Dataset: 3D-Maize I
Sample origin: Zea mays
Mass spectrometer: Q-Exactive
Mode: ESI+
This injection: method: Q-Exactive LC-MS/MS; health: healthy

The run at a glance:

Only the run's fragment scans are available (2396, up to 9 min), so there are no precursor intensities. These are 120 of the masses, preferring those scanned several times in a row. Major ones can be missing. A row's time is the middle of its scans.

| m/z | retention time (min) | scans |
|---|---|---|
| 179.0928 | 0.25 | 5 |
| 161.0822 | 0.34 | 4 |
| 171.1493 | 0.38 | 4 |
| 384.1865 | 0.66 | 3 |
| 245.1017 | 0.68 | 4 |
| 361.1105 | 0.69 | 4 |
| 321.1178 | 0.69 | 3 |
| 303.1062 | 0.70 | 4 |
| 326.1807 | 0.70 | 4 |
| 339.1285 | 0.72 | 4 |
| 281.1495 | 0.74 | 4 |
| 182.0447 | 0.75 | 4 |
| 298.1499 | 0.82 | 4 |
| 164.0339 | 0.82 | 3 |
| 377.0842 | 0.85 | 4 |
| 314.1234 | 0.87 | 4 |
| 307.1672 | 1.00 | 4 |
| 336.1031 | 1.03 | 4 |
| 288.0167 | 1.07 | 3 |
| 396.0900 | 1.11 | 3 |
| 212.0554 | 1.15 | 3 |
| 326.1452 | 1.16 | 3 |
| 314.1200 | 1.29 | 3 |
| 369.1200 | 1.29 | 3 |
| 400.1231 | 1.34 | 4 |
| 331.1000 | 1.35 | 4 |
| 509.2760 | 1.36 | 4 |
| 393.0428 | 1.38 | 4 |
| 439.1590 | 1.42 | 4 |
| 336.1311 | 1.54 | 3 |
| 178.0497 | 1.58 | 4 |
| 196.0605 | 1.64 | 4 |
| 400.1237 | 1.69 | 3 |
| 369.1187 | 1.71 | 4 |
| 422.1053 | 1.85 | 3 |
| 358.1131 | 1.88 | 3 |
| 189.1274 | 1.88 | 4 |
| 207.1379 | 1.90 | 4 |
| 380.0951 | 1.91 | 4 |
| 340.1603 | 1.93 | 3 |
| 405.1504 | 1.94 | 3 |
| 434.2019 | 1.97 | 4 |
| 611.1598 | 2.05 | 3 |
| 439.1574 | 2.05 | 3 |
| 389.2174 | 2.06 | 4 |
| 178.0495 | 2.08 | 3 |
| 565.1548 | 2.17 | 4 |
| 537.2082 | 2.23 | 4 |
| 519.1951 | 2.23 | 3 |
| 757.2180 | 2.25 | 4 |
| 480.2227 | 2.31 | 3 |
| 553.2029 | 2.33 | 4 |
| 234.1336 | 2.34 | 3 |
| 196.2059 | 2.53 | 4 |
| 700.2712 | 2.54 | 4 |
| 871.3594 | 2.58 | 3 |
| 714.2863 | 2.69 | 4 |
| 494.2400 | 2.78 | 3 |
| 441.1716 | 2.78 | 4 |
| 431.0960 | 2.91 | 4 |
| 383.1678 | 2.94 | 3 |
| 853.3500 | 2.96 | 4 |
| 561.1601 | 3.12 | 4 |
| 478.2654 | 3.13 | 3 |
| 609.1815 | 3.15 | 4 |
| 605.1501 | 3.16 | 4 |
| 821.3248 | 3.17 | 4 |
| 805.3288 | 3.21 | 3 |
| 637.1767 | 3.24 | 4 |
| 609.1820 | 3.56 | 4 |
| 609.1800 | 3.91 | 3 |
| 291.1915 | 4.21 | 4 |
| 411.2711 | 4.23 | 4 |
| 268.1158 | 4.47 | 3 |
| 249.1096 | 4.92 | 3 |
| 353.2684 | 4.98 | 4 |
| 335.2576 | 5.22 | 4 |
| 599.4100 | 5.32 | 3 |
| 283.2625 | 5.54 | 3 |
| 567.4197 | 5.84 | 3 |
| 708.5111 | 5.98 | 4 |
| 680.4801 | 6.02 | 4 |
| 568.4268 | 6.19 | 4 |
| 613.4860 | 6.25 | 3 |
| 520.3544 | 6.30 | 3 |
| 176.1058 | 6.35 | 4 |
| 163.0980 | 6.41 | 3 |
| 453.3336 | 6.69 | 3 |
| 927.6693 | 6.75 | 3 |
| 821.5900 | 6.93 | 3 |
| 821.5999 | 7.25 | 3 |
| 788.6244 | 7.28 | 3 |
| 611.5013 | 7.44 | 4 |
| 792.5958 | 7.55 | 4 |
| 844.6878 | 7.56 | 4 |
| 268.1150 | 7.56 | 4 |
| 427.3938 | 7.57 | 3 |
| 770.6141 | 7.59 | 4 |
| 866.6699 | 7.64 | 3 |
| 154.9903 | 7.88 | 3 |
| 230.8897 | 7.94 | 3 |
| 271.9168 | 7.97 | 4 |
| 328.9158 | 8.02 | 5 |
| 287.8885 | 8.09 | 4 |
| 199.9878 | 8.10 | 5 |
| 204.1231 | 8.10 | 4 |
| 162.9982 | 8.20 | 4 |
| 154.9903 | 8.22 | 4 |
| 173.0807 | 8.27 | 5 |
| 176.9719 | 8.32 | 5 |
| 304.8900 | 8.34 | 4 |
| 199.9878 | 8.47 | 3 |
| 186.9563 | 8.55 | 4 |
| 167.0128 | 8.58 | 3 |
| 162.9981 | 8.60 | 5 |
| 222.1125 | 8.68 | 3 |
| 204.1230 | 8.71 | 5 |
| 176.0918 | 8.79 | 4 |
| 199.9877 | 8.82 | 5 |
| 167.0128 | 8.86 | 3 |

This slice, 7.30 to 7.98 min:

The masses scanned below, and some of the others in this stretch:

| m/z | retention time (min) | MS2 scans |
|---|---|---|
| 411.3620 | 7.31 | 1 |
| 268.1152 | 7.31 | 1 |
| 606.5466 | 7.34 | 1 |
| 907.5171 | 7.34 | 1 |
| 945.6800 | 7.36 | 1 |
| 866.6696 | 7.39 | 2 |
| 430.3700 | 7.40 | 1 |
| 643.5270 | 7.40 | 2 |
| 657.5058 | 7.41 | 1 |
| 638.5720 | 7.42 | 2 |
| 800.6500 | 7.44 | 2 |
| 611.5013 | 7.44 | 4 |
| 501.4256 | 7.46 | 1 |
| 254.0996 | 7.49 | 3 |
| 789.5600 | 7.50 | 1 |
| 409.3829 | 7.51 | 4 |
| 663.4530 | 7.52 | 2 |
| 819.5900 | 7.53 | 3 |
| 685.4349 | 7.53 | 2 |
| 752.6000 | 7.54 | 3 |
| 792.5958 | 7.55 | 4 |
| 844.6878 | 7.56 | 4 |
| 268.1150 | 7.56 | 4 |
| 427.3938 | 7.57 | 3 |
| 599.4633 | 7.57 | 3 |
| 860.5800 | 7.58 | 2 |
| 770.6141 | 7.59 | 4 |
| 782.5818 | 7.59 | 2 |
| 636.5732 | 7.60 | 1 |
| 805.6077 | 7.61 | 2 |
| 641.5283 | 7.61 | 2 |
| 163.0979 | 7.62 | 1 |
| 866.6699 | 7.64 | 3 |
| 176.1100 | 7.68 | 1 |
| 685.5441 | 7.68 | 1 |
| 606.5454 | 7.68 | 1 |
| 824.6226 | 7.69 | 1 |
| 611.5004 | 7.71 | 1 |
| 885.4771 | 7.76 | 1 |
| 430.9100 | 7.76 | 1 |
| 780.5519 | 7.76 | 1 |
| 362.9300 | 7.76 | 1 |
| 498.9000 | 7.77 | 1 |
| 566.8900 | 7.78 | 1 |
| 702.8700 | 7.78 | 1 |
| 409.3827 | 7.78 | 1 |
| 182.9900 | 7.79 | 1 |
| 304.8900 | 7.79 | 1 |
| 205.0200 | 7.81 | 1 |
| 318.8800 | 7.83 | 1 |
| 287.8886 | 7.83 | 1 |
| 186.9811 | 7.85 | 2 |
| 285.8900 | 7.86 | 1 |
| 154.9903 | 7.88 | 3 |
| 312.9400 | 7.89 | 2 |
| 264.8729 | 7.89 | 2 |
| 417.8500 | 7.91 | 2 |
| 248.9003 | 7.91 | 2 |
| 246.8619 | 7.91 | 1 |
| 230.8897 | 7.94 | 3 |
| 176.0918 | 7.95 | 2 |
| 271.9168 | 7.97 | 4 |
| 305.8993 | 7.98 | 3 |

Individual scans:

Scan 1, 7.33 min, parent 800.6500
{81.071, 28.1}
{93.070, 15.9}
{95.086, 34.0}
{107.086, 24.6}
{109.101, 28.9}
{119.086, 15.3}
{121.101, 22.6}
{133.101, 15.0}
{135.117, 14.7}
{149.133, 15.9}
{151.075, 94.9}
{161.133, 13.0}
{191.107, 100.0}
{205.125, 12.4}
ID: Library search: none. No formula scored well. Small ions: 161.133 C12H17+, 149.133 C11H17+, 135.117 C10H15+, 133.101 C10H13+, 121.101 C9H13+, 119.086 C9H11+, 109.101 C8H13+, 107.086 C8H11+, 95.086 C7H11+, 93.070 C7H9+.

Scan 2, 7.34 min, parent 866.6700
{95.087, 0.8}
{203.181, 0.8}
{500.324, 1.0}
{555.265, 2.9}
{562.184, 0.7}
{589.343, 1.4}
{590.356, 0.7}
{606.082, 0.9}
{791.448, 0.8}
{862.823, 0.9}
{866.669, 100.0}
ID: Ion formula probably C48H93NNaO10+. A better scan would help confirm this.

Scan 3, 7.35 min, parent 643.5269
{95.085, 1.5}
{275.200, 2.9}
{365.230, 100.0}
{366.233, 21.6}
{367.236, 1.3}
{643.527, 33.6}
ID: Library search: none. Tentative formulas, best first: C36H71N2O7+, score 0.13.

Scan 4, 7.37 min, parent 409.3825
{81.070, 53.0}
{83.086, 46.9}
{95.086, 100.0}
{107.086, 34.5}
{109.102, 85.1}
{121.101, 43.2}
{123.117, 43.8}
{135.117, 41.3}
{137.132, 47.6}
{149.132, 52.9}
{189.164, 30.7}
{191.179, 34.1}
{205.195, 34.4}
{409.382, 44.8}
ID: Composition C30H49+; not identified further.
Peaks:
  m/z 81.070 C6H9+
  m/z 83.086 C6H11+
  m/z 95.086 C7H11+
  m/z 107.086 C8H11+
  m/z 109.102 C8H13+
  m/z 121.101 C9H13+
  m/z 123.117 C9H15+
  m/z 135.117 C10H15+
  m/z 137.132 C10H17+
  m/z 149.132 C11H17+
  m/z 189.164 C14H21+
  m/z 191.179 C14H23+
  m/z 205.195 C15H25+
  m/z 409.382 precursor

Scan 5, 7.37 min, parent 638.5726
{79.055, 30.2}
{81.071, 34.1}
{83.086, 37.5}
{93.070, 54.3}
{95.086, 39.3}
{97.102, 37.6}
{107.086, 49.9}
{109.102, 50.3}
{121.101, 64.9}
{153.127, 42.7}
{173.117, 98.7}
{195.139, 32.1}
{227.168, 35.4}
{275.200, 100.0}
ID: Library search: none. Tentative formulas, best first: C39H76NO5+, score 0.88. If right, neutral C39H72O5, [M+NH4]+. If C39H76NO5+: fragment formulas: 275.200 C18H27O2+, 195.139 C12H19O2+, 173.117 C9H17O3+, 153.127 C10H17O+, 121.101 C9H13+, 109.102 C8H13+, 107.086 C8H11+, 97.102 C7H13+, 95.086 C7H11+, 93.070 C7H9+, 83.086 C6H11+, 81.071 C6H9+, 79.055 C6H7+.

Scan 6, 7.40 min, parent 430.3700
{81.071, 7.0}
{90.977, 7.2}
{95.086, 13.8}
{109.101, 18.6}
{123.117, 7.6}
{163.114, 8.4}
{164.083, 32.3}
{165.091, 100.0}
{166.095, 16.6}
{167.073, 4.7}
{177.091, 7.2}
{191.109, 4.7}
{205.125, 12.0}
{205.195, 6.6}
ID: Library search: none. Tentative formulas, best first: C28H48NO2+, score 0.38. Small ions: 123.117 C9H15+, 109.101 C8H13+, 95.086 C7H11+.

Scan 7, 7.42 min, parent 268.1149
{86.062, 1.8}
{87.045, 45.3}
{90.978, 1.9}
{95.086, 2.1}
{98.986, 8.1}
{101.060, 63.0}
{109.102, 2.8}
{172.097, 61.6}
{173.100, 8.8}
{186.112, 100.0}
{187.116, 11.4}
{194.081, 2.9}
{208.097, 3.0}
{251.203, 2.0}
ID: C11H19NNaO5+; most likely C11H19NO5 as [M+Na]+. No structure assigned. Likely class: Carboxylic acids and derivatives. This ion alone may not settle the call.
Peaks:
  m/z 87.045 C4H7O2+
  m/z 101.060 C5H9O2+
  m/z 172.097 C8H14NO3+ loss of C3H5NaO2
  m/z 186.112 C9H16NO3+ loss of C2H3NaO2

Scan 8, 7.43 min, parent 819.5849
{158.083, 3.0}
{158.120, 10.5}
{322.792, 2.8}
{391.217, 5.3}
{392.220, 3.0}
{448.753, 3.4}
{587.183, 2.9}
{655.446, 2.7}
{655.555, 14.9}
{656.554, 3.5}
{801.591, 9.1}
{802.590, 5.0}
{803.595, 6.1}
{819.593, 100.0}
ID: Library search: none. No formula scored well.

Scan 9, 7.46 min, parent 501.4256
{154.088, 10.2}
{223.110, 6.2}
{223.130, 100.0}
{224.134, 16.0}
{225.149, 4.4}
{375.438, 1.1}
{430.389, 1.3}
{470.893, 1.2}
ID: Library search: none. Tentative formulas, best first: C28H57N2O5+, score 0.31.

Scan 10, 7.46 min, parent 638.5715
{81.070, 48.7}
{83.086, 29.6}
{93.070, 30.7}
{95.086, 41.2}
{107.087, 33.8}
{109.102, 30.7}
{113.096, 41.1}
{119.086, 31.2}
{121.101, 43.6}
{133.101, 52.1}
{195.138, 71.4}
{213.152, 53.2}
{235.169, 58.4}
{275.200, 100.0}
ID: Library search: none. Tentative formulas, best first: C39H76NO5+, score 0.83. If right, neutral C39H72O5, [M+NH4]+. If C39H76NO5+: peaks explained: 275.200 C18H27O2+, 235.169 C15H23O2+, 195.138 C12H19O2+, 133.101 C10H13+, 121.101 C9H13+, 119.086 C9H11+, 113.096 C7H13O+, 109.102 C8H13+, 95.086 C7H11+, 93.070 C7H9+, 83.086 C6H11+, 81.070 C6H9+.

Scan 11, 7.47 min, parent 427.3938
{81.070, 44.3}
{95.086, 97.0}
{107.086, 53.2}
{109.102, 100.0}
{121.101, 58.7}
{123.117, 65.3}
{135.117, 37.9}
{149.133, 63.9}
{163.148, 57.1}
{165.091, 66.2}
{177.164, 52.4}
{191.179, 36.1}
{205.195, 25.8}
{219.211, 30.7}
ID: C30H51O+; most likely C30H50O as [M+H]+. No structure assigned. Likely class: Prenol lipids.
Peaks:
  m/z 81.070 C6H9+
  m/z 95.086 C7H11+
  m/z 107.086 C8H11+
  m/z 109.102 C8H13+
  m/z 121.101 C9H13+
  m/z 123.117 C9H15+
  m/z 135.117 C10H15+
  m/z 149.133 C11H17+
  m/z 163.148 C12H19+
  m/z 177.164 C13H21+
  m/z 191.179 C14H23+
  m/z 205.195 C15H25+
  m/z 219.211 C16H27+
Ranked candidates for C30H50O [M+H]+:
  Friedelin, CC1C(=O)CCC2C1(C)CCC1C2(C)CCC2(C)C3CC(C)(C)CCC3(C)CCC12C 0.48
  Germanicol, CC1(C)C=C2C3CCC4C5(C)CCC(O)C(C)(C)C5CCC4(C)C3(C)CCC2(C)CC1 0.08
  CC1C(=O)CCC2C1(C)CCC1(C)C3(C)CCC4(C)CCC(C)(C)CC4C3CCC21C 0.05
  CC1CC(C)(C)CC2C1CCC1(C)C3CCC4(C)C(C)C(=O)CCC4C3(C)CCC21C 0.03
  other 0.36

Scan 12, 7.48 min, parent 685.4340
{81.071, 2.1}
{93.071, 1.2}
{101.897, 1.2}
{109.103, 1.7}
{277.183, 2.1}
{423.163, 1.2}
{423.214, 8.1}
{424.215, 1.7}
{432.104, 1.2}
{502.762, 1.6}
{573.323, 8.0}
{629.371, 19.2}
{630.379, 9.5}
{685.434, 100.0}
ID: Composition C42H63NaO4P+; not identified further. This ion alone may not settle the call.

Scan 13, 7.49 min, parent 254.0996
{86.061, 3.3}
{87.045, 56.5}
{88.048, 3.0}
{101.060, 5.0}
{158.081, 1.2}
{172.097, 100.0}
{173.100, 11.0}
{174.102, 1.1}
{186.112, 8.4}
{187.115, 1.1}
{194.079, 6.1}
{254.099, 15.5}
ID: [M+Na]+ of C10H17NO5; best candidate, uncertain: 2-[acetyl(2-acetyloxyethyl)amino]ethyl acetate, CC(=O)OCCN(CCOC(C)=O)C(C)=O.
Peaks:
  m/z 87.045 C4H7O2+
  m/z 101.060 C5H9O2+
  m/z 172.097 C8H14NO3+ loss of C2H3NaO2
  m/z 186.112 C9H16NO3+ loss of CHNaO2
  m/z 194.079 C8H13NNaO3+ loss of C2H4O2
  m/z 254.099 precursor
Ranked candidates for C10H17NO5 [M+Na]+:
  2-[acetyl(2-acetyloxyethyl)amino]ethyl acetate, CC(=O)OCCN(CCOC(C)=O)C(C)=O 0.65
  other 0.35

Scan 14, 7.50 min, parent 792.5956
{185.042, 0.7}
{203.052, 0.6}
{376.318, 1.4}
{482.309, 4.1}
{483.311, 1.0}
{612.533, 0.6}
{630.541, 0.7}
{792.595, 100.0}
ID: C44H83NNaO9+; most likely C44H83NO9 as [M+Na]+. No structure assigned. Likely class: Sphingolipids.
Peaks:
  m/z 185.042 C6H10NaO5+
  m/z 203.052 C6H12NaO6+
  m/z 376.318 C22H43NNaO2+
  m/z 482.309 C24H45NNaO7+
  m/z 612.533 C38H71NNaO3+
  m/z 630.541 C38H73NNaO4+
  m/z 792.595 precursor

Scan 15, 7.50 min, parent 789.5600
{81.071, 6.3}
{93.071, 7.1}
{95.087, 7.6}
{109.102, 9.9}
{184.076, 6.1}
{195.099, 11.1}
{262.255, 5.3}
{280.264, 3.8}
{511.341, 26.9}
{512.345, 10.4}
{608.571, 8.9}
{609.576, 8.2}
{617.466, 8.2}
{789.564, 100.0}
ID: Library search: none. No formula scored well. Small ions: 109.102 C8H13+.

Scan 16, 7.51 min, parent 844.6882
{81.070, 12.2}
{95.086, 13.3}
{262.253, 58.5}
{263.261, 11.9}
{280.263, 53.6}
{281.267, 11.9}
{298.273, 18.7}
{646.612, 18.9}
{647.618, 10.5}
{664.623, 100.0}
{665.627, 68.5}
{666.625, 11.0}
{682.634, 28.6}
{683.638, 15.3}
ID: A weak lead: HexCer 42:1;O4, C48H93NO10, [M+H]+.
Peaks:
  m/z 81.070 C6H9+
  m/z 95.086 C7H11+
  m/z 262.253 C18H32N+
  m/z 280.263 C18H34NO+
  m/z 298.273 C18H36NO2+
  m/z 646.612 C42H80NO3+
  m/z 664.623 C42H82NO4+
  m/z 665.627 C46H81O2+
  m/z 682.634 C42H84NO5+
  m/z 683.638 C46H83O3+

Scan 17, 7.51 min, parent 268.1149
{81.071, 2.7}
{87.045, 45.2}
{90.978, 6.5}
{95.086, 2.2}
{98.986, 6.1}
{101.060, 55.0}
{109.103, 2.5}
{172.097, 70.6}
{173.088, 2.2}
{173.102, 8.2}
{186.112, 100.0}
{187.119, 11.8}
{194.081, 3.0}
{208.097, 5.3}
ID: C11H19NNaO5+; most likely C11H19NO5 as [M+Na]+. No structure assigned. Likely class: Carboxylic acids and derivatives. This ion alone may not settle the call.
Peaks:
  m/z 87.045 C4H7O2+
  m/z 101.060 C5H9O2+
  m/z 172.097 C8H14NO3+ loss of C3H5NaO2
  m/z 186.112 C9H16NO3+ loss of C2H3NaO2
  m/z 208.097 C11H14NO3+

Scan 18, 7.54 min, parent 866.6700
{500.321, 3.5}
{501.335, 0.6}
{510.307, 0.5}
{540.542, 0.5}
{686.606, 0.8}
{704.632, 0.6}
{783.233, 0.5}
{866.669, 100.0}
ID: Appears at about the same time as scan 16, and the two masses fit one molecule, C48H93NO10, as [M+H]+ there and [M+Na]+ here. Probably HexCer 42:1;O4, C48H93NO10, as [M+Na]+.
Peaks:
  m/z 510.307 C25H45NNaO8+
  m/z 686.606 C42H81NNaO4+
  m/z 866.669 precursor

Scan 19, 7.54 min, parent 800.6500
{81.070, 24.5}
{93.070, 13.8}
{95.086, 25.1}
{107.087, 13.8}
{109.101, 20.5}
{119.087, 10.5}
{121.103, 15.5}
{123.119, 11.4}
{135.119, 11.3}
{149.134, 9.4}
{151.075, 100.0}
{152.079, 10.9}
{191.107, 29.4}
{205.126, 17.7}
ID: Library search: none. No formula scored well. Small ions: 109.101 C8H13+, 95.086 C7H11+, 93.070 C7H9+, 81.070 C6H9+.

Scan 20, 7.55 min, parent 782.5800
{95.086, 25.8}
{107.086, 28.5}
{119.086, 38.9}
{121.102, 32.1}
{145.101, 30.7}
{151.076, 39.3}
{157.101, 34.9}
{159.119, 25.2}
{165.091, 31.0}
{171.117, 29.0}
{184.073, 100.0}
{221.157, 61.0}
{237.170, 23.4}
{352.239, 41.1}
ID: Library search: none. No formula scored well. Small ions: 171.117 C13H15+, 157.101 C12H13+, 145.101 C11H13+, 121.102 C9H13+, 119.086 C9H11+, 107.086 C8H11+, 95.086 C7H11+.

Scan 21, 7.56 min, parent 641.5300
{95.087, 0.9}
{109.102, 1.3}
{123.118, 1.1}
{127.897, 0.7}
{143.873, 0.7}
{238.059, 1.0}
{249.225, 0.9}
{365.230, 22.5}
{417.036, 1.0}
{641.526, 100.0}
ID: Ion formula probably C43H70NaO2+. This ion alone may not settle the call.

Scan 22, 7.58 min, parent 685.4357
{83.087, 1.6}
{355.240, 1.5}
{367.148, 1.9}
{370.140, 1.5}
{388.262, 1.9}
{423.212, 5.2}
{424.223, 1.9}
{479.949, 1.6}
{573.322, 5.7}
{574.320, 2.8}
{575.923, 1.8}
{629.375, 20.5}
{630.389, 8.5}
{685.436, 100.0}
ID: Likely Tris(2,4-di-tert-butylphenyl)phosphate, CC(C)(C)c1ccc(OP(=O)(Oc2ccc(C(C)(C)C)cc2C(C)(C)C)Oc2ccc(C(C)(C)C)cc2C(C)(C)C)c(C(C)(C)C)c1 (C42H63O4P, [M+Na]+). Likely class: Organic phosphoric acids and derivatives. This ion alone may not settle the call.
Peaks:
  m/z 83.087 C6H11+
  m/z 574.320 C34H48NaO4P+•
  m/z 629.375 C38H55NaO4P+ loss of C4H8
  m/z 685.436 precursor

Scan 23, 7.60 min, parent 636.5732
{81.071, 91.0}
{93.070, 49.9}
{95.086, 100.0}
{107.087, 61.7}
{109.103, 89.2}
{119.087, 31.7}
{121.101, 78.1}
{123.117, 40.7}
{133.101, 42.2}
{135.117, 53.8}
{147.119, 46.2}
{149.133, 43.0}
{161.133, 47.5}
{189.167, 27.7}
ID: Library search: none. No formula scored well. Small ions: 161.133 C12H17+, 149.133 C11H17+, 135.117 C10H15+, 133.101 C10H13+, 123.117 C9H15+, 121.101 C9H13+, 95.086 C7H11+, 93.070 C7H9+.

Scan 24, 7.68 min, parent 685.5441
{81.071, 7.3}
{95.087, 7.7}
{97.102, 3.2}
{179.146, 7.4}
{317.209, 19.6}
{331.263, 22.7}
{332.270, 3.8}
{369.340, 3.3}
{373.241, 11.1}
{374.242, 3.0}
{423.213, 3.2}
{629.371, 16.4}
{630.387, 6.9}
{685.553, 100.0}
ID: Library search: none. No formula scored well.

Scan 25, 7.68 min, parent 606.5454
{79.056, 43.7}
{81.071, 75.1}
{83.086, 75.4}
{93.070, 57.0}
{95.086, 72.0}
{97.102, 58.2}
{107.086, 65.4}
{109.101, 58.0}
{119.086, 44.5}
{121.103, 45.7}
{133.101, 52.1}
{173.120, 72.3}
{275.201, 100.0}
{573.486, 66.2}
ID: Ion formula probably C38H72NO4+.
Peaks:
  m/z 83.086 C6H11+
  m/z 93.070 C7H9+
  m/z 95.086 C7H11+
  m/z 97.102 C7H13+
  m/z 107.086 C8H11+
  m/z 109.101 C8H13+
  m/z 119.086 C9H11+
  m/z 133.101 C10H13+
  m/z 173.120 C12H15N+•
  m/z 275.201 C18H27O2+

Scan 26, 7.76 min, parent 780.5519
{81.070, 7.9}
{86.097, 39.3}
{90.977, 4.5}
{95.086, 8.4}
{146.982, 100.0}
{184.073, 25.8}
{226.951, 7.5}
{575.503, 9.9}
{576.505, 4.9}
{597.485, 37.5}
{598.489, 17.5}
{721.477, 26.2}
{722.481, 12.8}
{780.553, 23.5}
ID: C42H80NNaO8P+; most likely C42H80NO8P as [M+Na]+. No structure assigned. Likely class: Glycerophospholipids.
Peaks:
  m/z 81.070 C6H9+
  m/z 86.097 C5H12N+
  m/z 95.086 C7H11+
  m/z 146.982 C2H5NaO4P+
  m/z 721.477 C39H71NaO8P+ loss of C3H9N
  m/z 780.553 precursor

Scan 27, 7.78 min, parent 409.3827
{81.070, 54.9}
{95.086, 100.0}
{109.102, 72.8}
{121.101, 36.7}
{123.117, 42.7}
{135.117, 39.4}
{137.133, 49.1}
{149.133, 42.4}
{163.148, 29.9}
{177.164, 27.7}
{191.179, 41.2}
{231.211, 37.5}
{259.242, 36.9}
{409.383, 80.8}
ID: Level 4: C30H49+.
Peaks:
  m/z 81.070 C6H9+
  m/z 95.086 C7H11+
  m/z 109.102 C8H13+
  m/z 121.101 C9H13+
  m/z 123.117 C9H15+
  m/z 135.117 C10H15+
  m/z 137.133 C10H17+
  m/z 149.133 C11H17+
  m/z 163.148 C12H19+
  m/z 177.164 C13H21+
  m/z 191.179 C14H23+
  m/z 231.211 C17H27+
  m/z 259.242 C19H31+
  m/z 409.383 precursor

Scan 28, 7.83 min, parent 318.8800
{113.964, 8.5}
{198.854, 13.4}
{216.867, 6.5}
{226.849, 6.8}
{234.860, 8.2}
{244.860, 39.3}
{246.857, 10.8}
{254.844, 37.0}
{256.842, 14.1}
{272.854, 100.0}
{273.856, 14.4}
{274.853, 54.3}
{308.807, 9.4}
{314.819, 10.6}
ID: Reads as inorganic or metal-containing ion.

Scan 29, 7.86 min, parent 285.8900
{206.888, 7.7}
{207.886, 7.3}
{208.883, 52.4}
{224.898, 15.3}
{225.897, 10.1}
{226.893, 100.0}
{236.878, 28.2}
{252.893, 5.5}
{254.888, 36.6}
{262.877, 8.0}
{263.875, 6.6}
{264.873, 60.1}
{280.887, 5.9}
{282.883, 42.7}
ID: Reads as inorganic or metal-containing ion.

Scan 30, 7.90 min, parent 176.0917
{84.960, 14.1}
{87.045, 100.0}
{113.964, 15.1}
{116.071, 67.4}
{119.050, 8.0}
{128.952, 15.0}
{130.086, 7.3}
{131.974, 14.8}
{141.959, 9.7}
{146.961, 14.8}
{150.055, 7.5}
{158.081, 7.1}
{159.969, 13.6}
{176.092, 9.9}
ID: C7H14NO4+; most likely C7H13NO4 as [M+H]+. No structure assigned. Likely class: Carboxylic acids and derivatives.
Peaks:
  m/z 87.045 C4H7O2+ loss of C3H7NO2
  m/z 116.071 C5H10NO2+ loss of C2H4O2
  m/z 130.086 C6H12NO2+ loss of CH2O2
  m/z 158.081 C7H12NO3+ loss of H2O
  m/z 176.092 precursor

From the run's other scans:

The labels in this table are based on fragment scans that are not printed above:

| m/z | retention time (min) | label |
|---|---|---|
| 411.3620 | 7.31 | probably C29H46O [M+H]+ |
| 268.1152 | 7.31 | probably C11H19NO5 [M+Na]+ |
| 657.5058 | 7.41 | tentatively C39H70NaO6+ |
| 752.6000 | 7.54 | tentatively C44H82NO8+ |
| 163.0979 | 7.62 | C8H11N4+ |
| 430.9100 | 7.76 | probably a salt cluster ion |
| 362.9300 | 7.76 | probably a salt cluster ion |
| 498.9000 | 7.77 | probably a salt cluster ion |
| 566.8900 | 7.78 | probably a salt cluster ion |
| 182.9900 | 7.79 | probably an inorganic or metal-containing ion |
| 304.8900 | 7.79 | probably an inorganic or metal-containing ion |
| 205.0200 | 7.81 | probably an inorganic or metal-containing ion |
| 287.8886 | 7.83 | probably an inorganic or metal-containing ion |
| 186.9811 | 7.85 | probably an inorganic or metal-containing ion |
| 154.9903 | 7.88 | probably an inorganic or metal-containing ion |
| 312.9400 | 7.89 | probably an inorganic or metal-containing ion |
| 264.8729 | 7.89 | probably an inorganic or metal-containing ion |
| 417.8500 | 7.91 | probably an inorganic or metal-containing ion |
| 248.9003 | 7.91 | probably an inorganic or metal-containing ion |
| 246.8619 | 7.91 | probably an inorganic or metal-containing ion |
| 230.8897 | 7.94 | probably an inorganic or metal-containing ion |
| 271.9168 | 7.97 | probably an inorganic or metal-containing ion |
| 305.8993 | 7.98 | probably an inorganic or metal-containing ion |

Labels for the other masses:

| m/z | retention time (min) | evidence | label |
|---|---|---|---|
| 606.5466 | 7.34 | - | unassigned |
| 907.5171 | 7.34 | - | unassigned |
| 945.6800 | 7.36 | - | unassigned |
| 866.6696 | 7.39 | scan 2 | tentatively C48H93NNaO10+ |
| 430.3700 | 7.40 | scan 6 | unassigned |
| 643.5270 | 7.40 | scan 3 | unassigned |
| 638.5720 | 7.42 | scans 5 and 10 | unassigned |
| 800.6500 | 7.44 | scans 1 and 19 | unassigned |
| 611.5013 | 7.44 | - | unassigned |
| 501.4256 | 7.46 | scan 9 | unassigned |
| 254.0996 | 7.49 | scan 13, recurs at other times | tentatively 2-[acetyl(2-acetyloxyethyl)amino]ethyl acetate, C10H17NO5 [M+Na]+, usually a lab contaminant (perhaps background, or a peak's tail) |
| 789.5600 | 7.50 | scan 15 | unassigned |
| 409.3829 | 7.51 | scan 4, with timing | probably [M+H-H2O]+ of the molecule that gives 427.3938 (C30H50O) |
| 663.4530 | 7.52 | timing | probably [M+H]+ of the molecule that gives 685.4349 (likely Tris(2,4-di-tert-butylphenyl)phosphate), usually a lab contaminant |
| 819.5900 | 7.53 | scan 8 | unassigned |
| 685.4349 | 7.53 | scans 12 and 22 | likely Tris(2,4-di-tert-butylphenyl)phosphate, C42H63O4P [M+Na]+, usually a lab contaminant |
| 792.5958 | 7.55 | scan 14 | probably C44H83NO9 [M+Na]+ |
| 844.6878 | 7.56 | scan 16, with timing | probably [M+H]+ of the molecule that gives 866.6699 (likely HexCer 42:1;O4) |
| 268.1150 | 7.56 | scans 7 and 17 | probably C11H19NO5 [M+Na]+ |
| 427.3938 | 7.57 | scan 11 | probably C30H50O [M+H]+ |
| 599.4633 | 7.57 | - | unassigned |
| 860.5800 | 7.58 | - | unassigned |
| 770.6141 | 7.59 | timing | probably [M+H]+ of the molecule that gives 792.5958 (C44H83NO9) |
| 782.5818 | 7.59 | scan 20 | unassigned |
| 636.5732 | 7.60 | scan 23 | unassigned |
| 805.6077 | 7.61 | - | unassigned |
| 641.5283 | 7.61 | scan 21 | tentatively C43H70NaO2+ |
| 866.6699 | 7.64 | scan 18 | likely HexCer 42:1;O4, C48H93NO10 [M+Na]+ |
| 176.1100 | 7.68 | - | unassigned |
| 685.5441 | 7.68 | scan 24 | unassigned |
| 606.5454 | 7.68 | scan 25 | tentatively C38H72NO4+ |
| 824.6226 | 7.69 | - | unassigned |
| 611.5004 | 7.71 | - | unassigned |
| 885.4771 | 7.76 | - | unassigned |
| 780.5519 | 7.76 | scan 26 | probably C42H80NO8P [M+Na]+ |
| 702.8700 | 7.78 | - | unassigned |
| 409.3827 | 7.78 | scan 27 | C30H49+ |
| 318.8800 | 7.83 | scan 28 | probably an inorganic or metal-containing ion |
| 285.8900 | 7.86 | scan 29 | probably an inorganic or metal-containing ion |
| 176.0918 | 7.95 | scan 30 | probably C7H13NO4 [M+H]+ |

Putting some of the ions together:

- At 7.53 min, 2 masses probably come from one molecule, likely Tris(2,4-di-tert-butylphenyl)phosphate (C42H63O4P), usually a lab contaminant: 685.4349 [M+Na]+ and 663.4530 [M+H]+.
- At 7.55 min, 2 masses probably come from one molecule, C44H83NO9: 792.5958 [M+Na]+ and 770.6141 [M+H]+.
- At 7.57 min, 2 masses probably come from one molecule, C30H50O: 427.3938 [M+H]+ and 409.3829 [M+H-H2O]+.
- At 7.64 min, 2 masses probably come from one molecule, likely HexCer 42:1;O4 (C48H93NO10): 866.6699 [M+Na]+ and 844.6878 [M+H]+.